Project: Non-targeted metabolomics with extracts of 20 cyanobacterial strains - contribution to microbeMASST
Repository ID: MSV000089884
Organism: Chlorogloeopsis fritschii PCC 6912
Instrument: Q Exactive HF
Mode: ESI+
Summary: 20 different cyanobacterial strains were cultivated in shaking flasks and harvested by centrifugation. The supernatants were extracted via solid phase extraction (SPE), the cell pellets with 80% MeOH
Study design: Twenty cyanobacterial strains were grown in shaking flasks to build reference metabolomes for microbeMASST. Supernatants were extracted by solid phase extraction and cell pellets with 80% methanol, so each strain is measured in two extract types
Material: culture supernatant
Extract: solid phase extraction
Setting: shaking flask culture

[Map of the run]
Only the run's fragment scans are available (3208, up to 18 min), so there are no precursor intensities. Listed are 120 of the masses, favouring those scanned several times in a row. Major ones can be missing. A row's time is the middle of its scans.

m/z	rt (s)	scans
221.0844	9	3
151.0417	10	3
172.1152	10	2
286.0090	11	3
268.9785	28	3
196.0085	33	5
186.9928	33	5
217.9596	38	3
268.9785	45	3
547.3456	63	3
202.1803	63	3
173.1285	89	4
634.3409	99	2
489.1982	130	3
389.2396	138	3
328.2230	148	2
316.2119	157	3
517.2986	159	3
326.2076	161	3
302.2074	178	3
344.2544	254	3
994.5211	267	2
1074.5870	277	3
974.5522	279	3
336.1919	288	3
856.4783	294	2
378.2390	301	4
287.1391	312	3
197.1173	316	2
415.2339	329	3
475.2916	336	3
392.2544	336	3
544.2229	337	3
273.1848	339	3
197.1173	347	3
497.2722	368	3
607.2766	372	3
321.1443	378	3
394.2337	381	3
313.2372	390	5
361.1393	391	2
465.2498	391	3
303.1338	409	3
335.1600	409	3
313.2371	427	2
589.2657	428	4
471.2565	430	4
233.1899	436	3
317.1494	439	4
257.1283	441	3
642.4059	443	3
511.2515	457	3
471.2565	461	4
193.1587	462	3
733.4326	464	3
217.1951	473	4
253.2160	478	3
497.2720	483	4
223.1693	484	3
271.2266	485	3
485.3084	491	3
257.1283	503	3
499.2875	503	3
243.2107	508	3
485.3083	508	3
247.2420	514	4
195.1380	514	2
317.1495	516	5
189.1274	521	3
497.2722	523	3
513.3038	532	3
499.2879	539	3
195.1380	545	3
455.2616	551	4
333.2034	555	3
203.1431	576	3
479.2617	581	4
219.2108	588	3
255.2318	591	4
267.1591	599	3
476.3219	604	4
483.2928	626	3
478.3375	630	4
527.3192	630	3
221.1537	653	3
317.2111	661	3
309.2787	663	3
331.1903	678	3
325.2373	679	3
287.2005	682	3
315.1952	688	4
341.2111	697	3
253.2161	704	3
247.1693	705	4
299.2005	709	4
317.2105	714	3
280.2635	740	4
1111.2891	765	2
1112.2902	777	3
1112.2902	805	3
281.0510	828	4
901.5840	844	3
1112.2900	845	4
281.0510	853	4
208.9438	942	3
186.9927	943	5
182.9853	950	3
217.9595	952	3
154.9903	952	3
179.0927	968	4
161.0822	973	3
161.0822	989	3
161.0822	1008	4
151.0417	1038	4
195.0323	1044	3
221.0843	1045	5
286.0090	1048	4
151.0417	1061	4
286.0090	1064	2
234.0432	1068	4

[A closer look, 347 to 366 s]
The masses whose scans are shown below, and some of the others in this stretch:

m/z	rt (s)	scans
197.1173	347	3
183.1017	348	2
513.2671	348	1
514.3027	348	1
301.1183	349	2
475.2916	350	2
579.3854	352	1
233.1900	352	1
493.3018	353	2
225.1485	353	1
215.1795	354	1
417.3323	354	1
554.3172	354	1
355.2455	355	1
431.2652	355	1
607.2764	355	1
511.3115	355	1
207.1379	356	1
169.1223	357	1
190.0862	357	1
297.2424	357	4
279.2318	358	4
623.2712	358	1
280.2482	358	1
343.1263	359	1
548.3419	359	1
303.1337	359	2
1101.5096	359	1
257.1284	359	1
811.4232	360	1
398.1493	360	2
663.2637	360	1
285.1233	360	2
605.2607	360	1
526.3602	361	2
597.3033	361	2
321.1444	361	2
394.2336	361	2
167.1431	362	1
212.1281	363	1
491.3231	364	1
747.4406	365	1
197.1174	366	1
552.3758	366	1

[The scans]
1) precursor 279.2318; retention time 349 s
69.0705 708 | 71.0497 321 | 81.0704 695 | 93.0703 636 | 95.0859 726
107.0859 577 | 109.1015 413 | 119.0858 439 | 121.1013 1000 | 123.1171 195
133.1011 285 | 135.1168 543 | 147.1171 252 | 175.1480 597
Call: Formula only (level 4): ion C18H31O2+; adduct uncertain.
Fragment ions:
  69.0705: C5H9+
  71.0497: C4H7O+
  81.0704: C6H9+
  93.0703: C7H9+
  95.0859: C7H11+
  107.0859: C8H11+
  109.1015: C8H13+
  119.0858: C9H11+
  121.1013: C9H13+
  123.1171: C9H15+
  133.1011: C10H13+
  135.1168: C10H15+
  147.1171: C11H15+
  175.1480: C13H19+

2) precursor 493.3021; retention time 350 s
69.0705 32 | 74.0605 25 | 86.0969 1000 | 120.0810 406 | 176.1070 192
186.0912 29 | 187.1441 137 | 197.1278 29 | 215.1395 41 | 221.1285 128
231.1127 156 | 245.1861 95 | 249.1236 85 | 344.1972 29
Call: The ion is C25H41N4O6+. Estimated probability 0.98. Class: Polypeptides.
Fragment ions:
  86.0969: C5H12N+
  120.0810: C8H10N+
  176.1070: C11H14NO+
  187.1441: C9H19N2O2+
  215.1395: C10H19N2O3+
  221.1285: C12H17N2O2+
  231.1127: C13H15N2O2+
  245.1861: C12H25N2O3+
  249.1236: C13H17N2O3+

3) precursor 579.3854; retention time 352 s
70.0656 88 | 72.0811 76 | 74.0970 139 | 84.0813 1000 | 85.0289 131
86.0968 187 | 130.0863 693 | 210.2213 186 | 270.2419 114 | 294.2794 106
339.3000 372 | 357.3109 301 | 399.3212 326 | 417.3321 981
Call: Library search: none. Formula: undetermined. By mass alone: 130.0863 C6H12NO2+, 86.0968 C5H12N+, 85.0289 C4H5O2+, 84.0813 C5H10N+, 74.0970 C4H12N+, 72.0811 C4H10N+, 70.0656 C4H8N+.

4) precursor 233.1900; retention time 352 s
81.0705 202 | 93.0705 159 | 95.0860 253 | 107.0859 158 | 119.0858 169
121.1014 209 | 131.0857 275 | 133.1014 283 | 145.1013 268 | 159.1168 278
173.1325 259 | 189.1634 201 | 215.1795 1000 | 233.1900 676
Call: The ion is C16H25O+. Estimated probability 1.00.
Fragment ions:
  81.0705: C6H9+
  93.0705: C7H9+
  95.0860: C7H11+
  107.0859: C8H11+
  119.0858: C9H11+
  121.1014: C9H13+
  131.0857: C10H11+
  133.1014: C10H13+
  145.1013: C11H13+
  159.1168: C12H15+
  173.1325: C13H17+
  189.1634: C14H21+
  215.1795: C16H23+
  233.1900: C16H25O+ (precursor)

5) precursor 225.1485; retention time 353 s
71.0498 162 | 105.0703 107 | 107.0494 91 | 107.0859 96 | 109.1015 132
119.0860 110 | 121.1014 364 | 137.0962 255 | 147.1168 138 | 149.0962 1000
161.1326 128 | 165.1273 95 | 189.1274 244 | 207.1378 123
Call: Ion C13H21O3+, likely [M+H]+ of C13H20O3; structure open. Estimated probability 0.90.
Fragment ions:
  71.0498: C4H7O+
  105.0703: C8H9+
  107.0494: C7H7O+
  107.0859: C8H11+
  109.1015: C8H13+
  119.0860: C9H11+
  121.1014: C9H13+
  137.0962: C9H13O+
  147.1168: C11H15+
  149.0962: C10H13O+
  161.1326: C12H17+
  165.1273: C11H17O+
  189.1274: C13H17O+
  207.1378: C13H19O2+

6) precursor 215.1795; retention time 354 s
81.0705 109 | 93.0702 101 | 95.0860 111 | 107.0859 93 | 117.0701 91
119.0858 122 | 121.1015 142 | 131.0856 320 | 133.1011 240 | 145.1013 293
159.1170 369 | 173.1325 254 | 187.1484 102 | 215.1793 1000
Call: Formula only (level 4): ion C16H23+; adduct uncertain.
Fragment ions:
  81.0705: C6H9+
  93.0702: C7H9+
  95.0860: C7H11+
  107.0859: C8H11+
  117.0701: C9H9+
  119.0858: C9H11+
  121.1015: C9H13+
  131.0856: C10H11+
  133.1011: C10H13+
  145.1013: C11H13+
  159.1170: C12H15+
  173.1325: C13H17+
  187.1484: C14H19+
  215.1793: C16H23+ (precursor)

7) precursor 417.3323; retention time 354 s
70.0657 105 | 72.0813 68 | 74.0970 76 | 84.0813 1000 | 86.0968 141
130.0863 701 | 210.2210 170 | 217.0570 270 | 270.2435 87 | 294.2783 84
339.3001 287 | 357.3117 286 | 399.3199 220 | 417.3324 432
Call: Ion C22H45N2O5+, likely [M+H]+ of C22H44N2O5; structure open. Estimated probability 0.86. Class: Carboxylic acids and derivatives.
Fragment ions:
  70.0657: C4H8N+
  72.0813: C4H10N+
  74.0970: C4H12N+
  84.0813: C5H10N+
  86.0968: C5H12N+
  130.0863: C6H12NO2+
  270.2435: C16H32NO2+
  357.3117: C20H41N2O3+
  417.3324: C22H45N2O5+ (precursor)

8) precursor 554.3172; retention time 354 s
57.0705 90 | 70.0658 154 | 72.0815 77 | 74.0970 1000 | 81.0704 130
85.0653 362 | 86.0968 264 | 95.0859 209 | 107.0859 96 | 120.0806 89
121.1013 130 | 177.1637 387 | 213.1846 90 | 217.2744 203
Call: Ion formula probably C25H48NO12+. Estimated probability 0.56.
Fragment ions:
  57.0705: C4H9+
  81.0704: C6H9+
  85.0653: C5H9O+
  95.0859: C7H11+
  107.0859: C8H11+
  121.1013: C9H13+
  177.1637: C13H21+
  213.1846: C13H25O2+

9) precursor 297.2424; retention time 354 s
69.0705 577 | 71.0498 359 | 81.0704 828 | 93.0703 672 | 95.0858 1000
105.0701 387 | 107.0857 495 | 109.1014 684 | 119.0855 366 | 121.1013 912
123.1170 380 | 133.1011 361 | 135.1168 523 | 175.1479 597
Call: A weak lead: FA 18:1;O2, C18H34O4, [M+H-H2O]+. Estimated probability 0.53.
Fragment ions:
  69.0705: C5H9+
  71.0498: C4H7O+
  81.0704: C6H9+
  93.0703: C7H9+
  95.0858: C7H11+
  105.0701: C8H9+
  107.0857: C8H11+
  109.1014: C8H13+
  119.0855: C9H11+
  121.1013: C9H13+
  123.1170: C9H15+
  133.1011: C10H13+
  135.1168: C10H15+

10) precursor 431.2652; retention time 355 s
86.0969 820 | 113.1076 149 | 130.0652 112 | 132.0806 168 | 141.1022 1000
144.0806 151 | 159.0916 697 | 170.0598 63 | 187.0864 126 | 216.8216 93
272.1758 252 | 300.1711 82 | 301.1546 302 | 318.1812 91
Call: Ion C23H35N4O4+, likely [M+H]+ of C23H34N4O4; structure open. Estimated probability 0.99.
Fragment ions:
  86.0969: C5H12N+
  113.1076: C6H13N2+
  130.0652: C9H8N+
  132.0806: C9H10N+
  141.1022: C7H13N2O+
  144.0806: C10H10N+
  159.0916: C10H11N2+
  170.0598: C11H8NO+
  187.0864: C11H11N2O+
  272.1758: C16H22N3O+
  300.1711: C17H22N3O2+
  301.1546: C17H21N2O3+
  318.1812: C17H24N3O3+
Chance of each structure for C23H34N4O4 [M+H]+:
  CCC(C)C(N)C(=O)NC(Cc1c[nH]c2ccccc12)C(=O)NC(C(=O)O)C(C)CC (0.06)
  CCC(C)C(NC(=O)C(Cc1c[nH]c2ccccc12)NC(=O)C(N)CC(C)C)C(=O)O (0.04)
  not listed (0.90)

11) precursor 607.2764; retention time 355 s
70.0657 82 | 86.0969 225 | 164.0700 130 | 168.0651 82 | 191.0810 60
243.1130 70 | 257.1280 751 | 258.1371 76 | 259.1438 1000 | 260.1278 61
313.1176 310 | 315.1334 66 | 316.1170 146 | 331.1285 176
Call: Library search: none. Formula: undetermined. By mass alone: 86.0969 C5H12N+, 70.0657 C4H8N+.

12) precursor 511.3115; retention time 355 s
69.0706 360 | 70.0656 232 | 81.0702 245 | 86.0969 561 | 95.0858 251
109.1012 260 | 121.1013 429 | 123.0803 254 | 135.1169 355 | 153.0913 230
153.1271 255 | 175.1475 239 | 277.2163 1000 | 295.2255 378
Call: Ion formula probably C25H43N4O7+. Another ion of the same compound would help confirm this. Estimated probability 0.58.
Fragment ions:
  69.0706: C5H9+
  70.0656: C4H8N+
  81.0702: C6H9+
  86.0969: C5H12N+
  95.0858: C7H11+
  109.1012: C8H13+
  121.1013: C9H13+
  123.0803: C8H11O+
  135.1169: C10H15+
  153.0913: C9H13O2+
  153.1271: C10H17O+
  277.2163: C18H29O2+
  295.2255: C16H29N3O2+•

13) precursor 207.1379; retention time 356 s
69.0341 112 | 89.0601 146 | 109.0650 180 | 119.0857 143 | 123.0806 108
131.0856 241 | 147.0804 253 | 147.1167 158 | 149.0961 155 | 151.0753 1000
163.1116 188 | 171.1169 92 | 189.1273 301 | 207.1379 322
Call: The ion is C13H19O2+. Estimated probability 1.00.
Fragment ions:
  69.0341: C4H5O+
  109.0650: C7H9O+
  119.0857: C9H11+
  123.0806: C8H11O+
  131.0856: C10H11+
  147.0804: C10H11O+
  147.1167: C11H15+
  149.0961: C10H13O+
  151.0753: C9H11O2+
  163.1116: C11H15O+
  171.1169: C13H15+
  189.1273: C13H17O+
  207.1379: C13H19O2+ (precursor)

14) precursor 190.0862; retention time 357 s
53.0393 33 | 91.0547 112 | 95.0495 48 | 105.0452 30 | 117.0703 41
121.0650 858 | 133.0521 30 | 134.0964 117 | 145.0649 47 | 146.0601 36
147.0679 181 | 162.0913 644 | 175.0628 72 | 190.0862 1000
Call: The ion is C11H12NO2+. Estimated probability 1.00.
Fragment ions:
  91.0547: C7H7+
  95.0495: C6H7O+
  117.0703: C9H9+
  121.0650: C8H9O+
  134.0964: C9H12N+
  145.0649: C10H9O+
  146.0601: C9H8NO+
  147.0679: C9H9NO+•
  162.0913: C10H12NO+
  190.0862: C11H12NO2+ (precursor)

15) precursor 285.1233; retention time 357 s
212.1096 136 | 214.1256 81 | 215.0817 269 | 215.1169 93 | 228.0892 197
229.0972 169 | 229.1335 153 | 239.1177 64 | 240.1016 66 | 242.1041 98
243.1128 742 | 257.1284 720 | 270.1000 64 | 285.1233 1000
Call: The ion is C16H17N2O3+. Estimated probability 0.99.
Fragment ions:
  215.0817: C12H11N2O2+
  228.0892: C13H12N2O2+•
  229.0972: C13H13N2O2+
  229.1335: C14H17N2O+
  239.1177: C15H15N2O+
  243.1128: C14H15N2O2+
  257.1284: C15H17N2O2+
  285.1233: C16H17N2O3+ (precursor)
Chance of each structure for C16H16N2O3 [M+H]+:
  CCCc1cc(=O)[nH]c2c1C(=O)C1=C(NC=CC1C)C2=O (0.06)
  CCC1=C(C)C(=O)n2c1cc1c(C)c(C=O)c(C)n1c2=O (0.04)
  not listed (0.90)

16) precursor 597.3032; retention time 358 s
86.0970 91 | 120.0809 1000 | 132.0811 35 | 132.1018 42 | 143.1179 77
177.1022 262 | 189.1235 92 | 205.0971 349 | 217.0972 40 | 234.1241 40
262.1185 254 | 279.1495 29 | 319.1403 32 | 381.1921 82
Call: Ion C30H41N6O7+, likely [M+H]+ of C30H40N6O7; structure open. Estimated probability 0.97. Class: Polypeptides.
Fragment ions:
  86.0970: C5H12N+
  120.0809: C8H10N+
  132.1018: C6H14NO2+
  143.1179: C7H15N2O+
  177.1022: C10H13N2O+
  189.1235: C8H17N2O3+
  205.0971: C11H13N2O2+
  217.0972: C12H13N2O2+
  234.1241: C12H16N3O2+
  262.1185: C13H16N3O3+
Chance of each structure for C30H40N6O7 [M+H]+:
  CC(C)CC(NC(=O)CNC(=O)C(Cc1ccccc1)NC(=O)CNC(=O)CNC(=O)C(N)Cc1ccccc1)C(=O)O (in silico) (0.14)
  not listed (0.86)

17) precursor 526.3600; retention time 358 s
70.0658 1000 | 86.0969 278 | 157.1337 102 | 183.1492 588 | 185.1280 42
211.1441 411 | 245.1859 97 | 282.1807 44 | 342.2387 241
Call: Ion C26H48N5O6+, likely [M+H]+ of C26H47N5O6; structure open. Estimated probability 0.97. Class: Polypeptides.
Fragment ions:
  70.0658: C4H8N+
  86.0969: C5H12N+
  157.1337: C8H17N2O+
  183.1492: C10H19N2O+
  211.1441: C11H19N2O2+
  245.1859: C12H25N2O3+
  342.2387: C17H32N3O4+

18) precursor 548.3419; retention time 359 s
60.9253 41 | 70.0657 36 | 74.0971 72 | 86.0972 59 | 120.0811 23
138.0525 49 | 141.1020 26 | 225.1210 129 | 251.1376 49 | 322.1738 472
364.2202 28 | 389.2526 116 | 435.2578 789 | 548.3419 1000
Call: Appears at about the same time as scan 17, and together they fit one molecule, C26H47N5O6, as [M+H]+ there and [M+Na]+ here. That would make the ion C26H47N5NaO6+.
Fragment ions:
  70.0657: C4H8N+
  74.0971: C4H12N+
  86.0972: C5H12N+
  138.0525: C5H9NNaO2+
  225.1210: C9H18N2NaO3+
  251.1376: C11H20N2NaO3+
  389.2526: C19H34N4NaO3+
  435.2578: C20H36N4NaO5+
  548.3419: C26H47N5NaO6+ (precursor)

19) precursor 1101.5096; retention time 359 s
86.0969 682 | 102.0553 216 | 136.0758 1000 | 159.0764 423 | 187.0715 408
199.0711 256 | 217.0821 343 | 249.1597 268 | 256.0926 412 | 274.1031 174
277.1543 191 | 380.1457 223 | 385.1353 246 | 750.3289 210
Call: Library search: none. Formula: undetermined. By mass alone: 159.0764 C6H11N2O3+, 136.0758 C8H10NO+, 102.0553 C4H8NO2+, 86.0969 C5H12N+.

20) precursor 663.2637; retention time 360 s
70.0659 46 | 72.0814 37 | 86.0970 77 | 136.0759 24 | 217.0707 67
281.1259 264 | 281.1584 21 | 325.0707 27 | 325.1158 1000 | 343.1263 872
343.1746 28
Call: Ion formula probably C32H40N4NaO10+. Estimated probability 0.55.
Fragment ions:
  70.0659: C4H8N+
  86.0970: C5H12N+
  343.1263: C13H19N4O7+

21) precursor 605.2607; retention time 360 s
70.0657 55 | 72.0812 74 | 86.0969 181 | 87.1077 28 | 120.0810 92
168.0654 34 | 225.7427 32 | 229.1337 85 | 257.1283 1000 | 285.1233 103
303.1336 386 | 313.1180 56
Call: Ion C32H37N4O8+, likely [2M+H]+ of C16H18N2O4; structure open. Another ion of the same compound would help confirm this. Estimated probability 0.80.
Fragment ions:
  70.0657: C4H8N+
  72.0812: C4H10N+
  86.0969: C5H12N+
  120.0810: C8H10N+
  229.1337: C14H17N2O+
  257.1283: C15H17N2O2+
  285.1233: C16H17N2O3+

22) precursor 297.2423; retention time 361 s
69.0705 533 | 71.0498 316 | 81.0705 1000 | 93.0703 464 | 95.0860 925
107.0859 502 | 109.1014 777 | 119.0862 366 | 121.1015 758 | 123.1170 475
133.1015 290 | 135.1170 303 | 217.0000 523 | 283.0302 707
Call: A weak lead: FA 18:1;O2, C18H34O4, [M+H-H2O]+. Estimated probability 0.52.
Fragment ions:
  69.0705: C5H9+
  71.0498: C4H7O+
  81.0705: C6H9+
  93.0703: C7H9+
  95.0860: C7H11+
  107.0859: C8H11+
  109.1014: C8H13+
  119.0862: C9H11+
  121.1015: C9H13+
  123.1170: C9H15+
  133.1015: C10H13+
  135.1170: C10H15+

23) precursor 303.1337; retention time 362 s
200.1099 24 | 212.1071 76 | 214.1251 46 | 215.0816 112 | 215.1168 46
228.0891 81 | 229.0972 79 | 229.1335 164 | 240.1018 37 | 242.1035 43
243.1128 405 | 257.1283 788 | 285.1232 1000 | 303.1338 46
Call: Elutes with scan 21, and the two masses fit one molecule, C16H18N2O4, as [2M+H]+ there and [M+H]+ here. That would make the ion C16H19N2O4+.
Fragment ions:
  212.1071: C14H14NO+
  215.0816: C12H11N2O2+
  229.0972: C13H13N2O2+
  229.1335: C14H17N2O+
  243.1128: C14H15N2O2+
  257.1283: C15H17N2O2+
  285.1232: C16H17N2O3+
  303.1338: C16H19N2O4+ (precursor)
Chance of each structure for C16H18N2O4 [M+H]+:
  C=CC1=C(C)C(=CC2=C(C)C(CCC(=O)O)C(=O)N2)NC1=O (0.26)
  C=CC1=C(C)C(=O)NC1=CC1=C(C)C(CCC(=O)O)C(=O)N1 (0.26)
  not listed (0.48)

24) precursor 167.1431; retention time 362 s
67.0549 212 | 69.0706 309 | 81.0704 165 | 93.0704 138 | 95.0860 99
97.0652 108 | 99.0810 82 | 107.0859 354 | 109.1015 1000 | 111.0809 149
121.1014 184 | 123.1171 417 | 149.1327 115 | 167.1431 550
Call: Ion C11H19O+, likely [M+H]+ of C11H18O; structure open. Estimated probability 0.76.
Fragment ions:
  67.0549: C5H7+
  69.0706: C5H9+
  81.0704: C6H9+
  93.0704: C7H9+
  95.0860: C7H11+
  97.0652: C6H9O+
  99.0810: C6H11O+
  107.0859: C8H11+
  109.1015: C8H13+
  111.0809: C7H11O+
  121.1014: C9H13+
  123.1171: C9H15+
  149.1327: C11H17+
  167.1431: C11H19O+ (precursor)
Chance of each structure for C11H18O [M+H]+:
  2,6,6-Trimethyl-1-cyclohexene-1-acetaldehyde, CC1=C(CC=O)C(C)(C)CCC1 (0.39)
  3-(2,2,3-trimethylcyclopent-3-en-1-yl)propanal, CC1=CCC(CCC=O)C1(C)C (0.06)
  1-[(1R,2S)-1,2,4-trimethylcyclohex-3-en-1-yl]ethanone, CC(=O)C1(C)CCC(C)=CC1C (0.05)
  2-(3,5,5-trimethylcyclohex-2-en-1-yl)acetaldehyde, CC1=CC(CC=O)CC(C)(C)C1 (0.04)
  CC(C)=CC1C(CC=O)C1(C)C (0.04)
  not listed (0.42)

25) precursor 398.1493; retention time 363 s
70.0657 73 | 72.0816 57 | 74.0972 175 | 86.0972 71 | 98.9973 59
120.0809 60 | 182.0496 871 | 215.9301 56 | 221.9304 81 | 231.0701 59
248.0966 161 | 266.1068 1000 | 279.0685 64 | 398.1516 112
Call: Tentatively 2-Methylthioribosyl-trans-zeatin, CSc1nc(NCC=C(C)CO)c2ncn(C3OC(CO)C(O)C3O)c2n1 (C16H23N5O5S, [M+H]+). Estimated probability 0.68.
Fragment ions:
  70.0657: C4H8N+
  72.0816: C4H10N+
  74.0972: C4H12N+
  86.0972: C5H12N+
  120.0809: C8H10N+
  398.1516: C16H24N5O5S+ (precursor)
Chance of each structure for C16H23N5O5S [M+H]+:
  2-Methylthioribosyl-trans-zeatin, CSc1nc(NCC=C(C)CO)c2ncn(C3OC(CO)C(O)C3O)c2n1 (0.68)
  not listed (0.32)

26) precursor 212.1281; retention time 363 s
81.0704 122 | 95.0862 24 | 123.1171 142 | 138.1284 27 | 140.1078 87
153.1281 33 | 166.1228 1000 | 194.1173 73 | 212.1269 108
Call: The ion is C11H18NO3+. Estimated probability 1.00.
Fragment ions:
  81.0704: C6H9+
  123.1171: C9H15+
  140.1078: C8H14NO+
  166.1228: C10H16NO+
  194.1173: C11H16NO2+
  212.1269: C11H18NO3+ (precursor)

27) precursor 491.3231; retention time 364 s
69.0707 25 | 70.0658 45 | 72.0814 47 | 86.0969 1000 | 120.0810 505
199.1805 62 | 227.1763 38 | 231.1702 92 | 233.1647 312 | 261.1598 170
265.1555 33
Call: The ion is C26H43N4O5+. Estimated probability 0.99. Class: Polypeptides.
Fragment ions:
  70.0658: C4H8N+
  72.0814: C4H10N+
  86.0969: C5H12N+
  120.0810: C8H10N+
  199.1805: C11H23N2O+
  231.1702: C11H23N2O3+
  233.1647: C14H21N2O+
  261.1598: C15H21N2O2+

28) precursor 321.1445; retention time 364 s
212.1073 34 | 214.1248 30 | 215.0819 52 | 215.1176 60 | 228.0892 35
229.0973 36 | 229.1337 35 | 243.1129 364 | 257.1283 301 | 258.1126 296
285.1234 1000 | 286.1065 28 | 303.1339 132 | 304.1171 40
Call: Ion C16H21N2O5+, likely [M+H]+ of C16H20N2O5; structure open. Estimated probability 0.88.
Fragment ions:
  215.0819: C12H11N2O2+
  215.1176: C13H15N2O+
  243.1129: C14H15N2O2+
  257.1283: C15H17N2O2+
  258.1126: C15H16NO3+
  285.1234: C16H17N2O3+
  303.1339: C16H19N2O4+

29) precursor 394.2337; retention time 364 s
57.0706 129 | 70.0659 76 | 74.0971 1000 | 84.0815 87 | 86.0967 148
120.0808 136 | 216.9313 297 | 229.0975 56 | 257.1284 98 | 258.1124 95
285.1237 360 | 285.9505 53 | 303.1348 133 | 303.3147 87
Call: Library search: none. Formula: undetermined. By mass alone: 120.0808 C8H10N+, 86.0967 C5H12N+, 74.0971 C4H12N+.

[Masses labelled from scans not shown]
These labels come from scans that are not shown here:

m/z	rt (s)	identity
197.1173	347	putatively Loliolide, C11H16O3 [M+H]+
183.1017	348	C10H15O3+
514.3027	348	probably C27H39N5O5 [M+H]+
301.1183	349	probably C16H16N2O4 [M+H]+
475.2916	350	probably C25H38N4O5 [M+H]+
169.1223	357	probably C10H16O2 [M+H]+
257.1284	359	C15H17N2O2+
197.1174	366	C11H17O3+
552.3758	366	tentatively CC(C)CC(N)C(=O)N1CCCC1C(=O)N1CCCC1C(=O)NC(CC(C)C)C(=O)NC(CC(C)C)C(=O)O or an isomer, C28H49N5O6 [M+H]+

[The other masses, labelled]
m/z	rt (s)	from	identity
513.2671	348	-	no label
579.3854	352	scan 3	no label
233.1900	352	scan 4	C16H25O+
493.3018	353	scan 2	C25H41N4O6+
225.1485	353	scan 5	probably C13H20O3 [M+H]+
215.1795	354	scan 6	C16H23+
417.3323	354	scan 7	probably C22H44N2O5 [M+H]+
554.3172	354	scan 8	tentatively C25H48NO12+
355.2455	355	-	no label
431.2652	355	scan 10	probably C23H34N4O4 [M+H]+
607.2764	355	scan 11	no label
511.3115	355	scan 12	tentatively C25H43N4O7+
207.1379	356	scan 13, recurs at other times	C13H19O2+ (perhaps background, or a peak's tail)
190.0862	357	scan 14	C11H12NO2+
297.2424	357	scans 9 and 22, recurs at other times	tentatively FA 18:1;O2, C18H34O4 [M+H-H2O]+ (perhaps background, or a peak's tail)
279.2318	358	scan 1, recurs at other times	C18H31O2+ (perhaps background, or a peak's tail)
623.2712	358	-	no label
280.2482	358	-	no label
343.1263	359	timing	probably [M+Na]+ of the molecule that gives 321.1444 (C16H20N2O5)
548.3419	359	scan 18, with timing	probably [M+Na]+ of the molecule that gives 526.3602 (C26H47N5O6)
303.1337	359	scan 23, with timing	probably [M+H-H2O]+ of the molecule that gives 321.1444 (C16H20N2O5)
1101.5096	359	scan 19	no label
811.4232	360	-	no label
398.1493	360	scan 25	tentatively 2-Methylthioribosyl-trans-zeatin, C16H23N5O5S [M+H]+
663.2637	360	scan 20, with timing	probably [2M+Na]+ of the molecule that gives 321.1444 (C16H20N2O5)
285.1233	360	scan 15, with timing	probably [M+H-2H2O]+ of the molecule that gives 321.1444 (C16H20N2O5)
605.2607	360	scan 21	probably C16H18N2O4 [2M+H]+
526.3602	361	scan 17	probably C26H47N5O6 [M+H]+
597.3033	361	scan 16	probably C30H40N6O7 [M+H]+
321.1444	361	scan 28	probably C16H20N2O5 [M+H]+
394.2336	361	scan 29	no label
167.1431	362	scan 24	probably C11H18O [M+H]+
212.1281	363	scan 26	C11H18NO3+
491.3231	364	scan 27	C26H43N4O5+
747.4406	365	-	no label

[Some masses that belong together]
- At 361 s, 2 masses probably come from one molecule, C26H47N5O6: 526.3602 [M+H]+ and 548.3419 [M+Na]+.
- At 361 s, 5 masses probably come from one molecule, C16H20N2O5: 321.1444 [M+H]+, 343.1263 [M+Na]+, 303.1337 [M+H-H2O]+, 285.1233 [M+H-2H2O]+ and 663.2637 [2M+Na]+.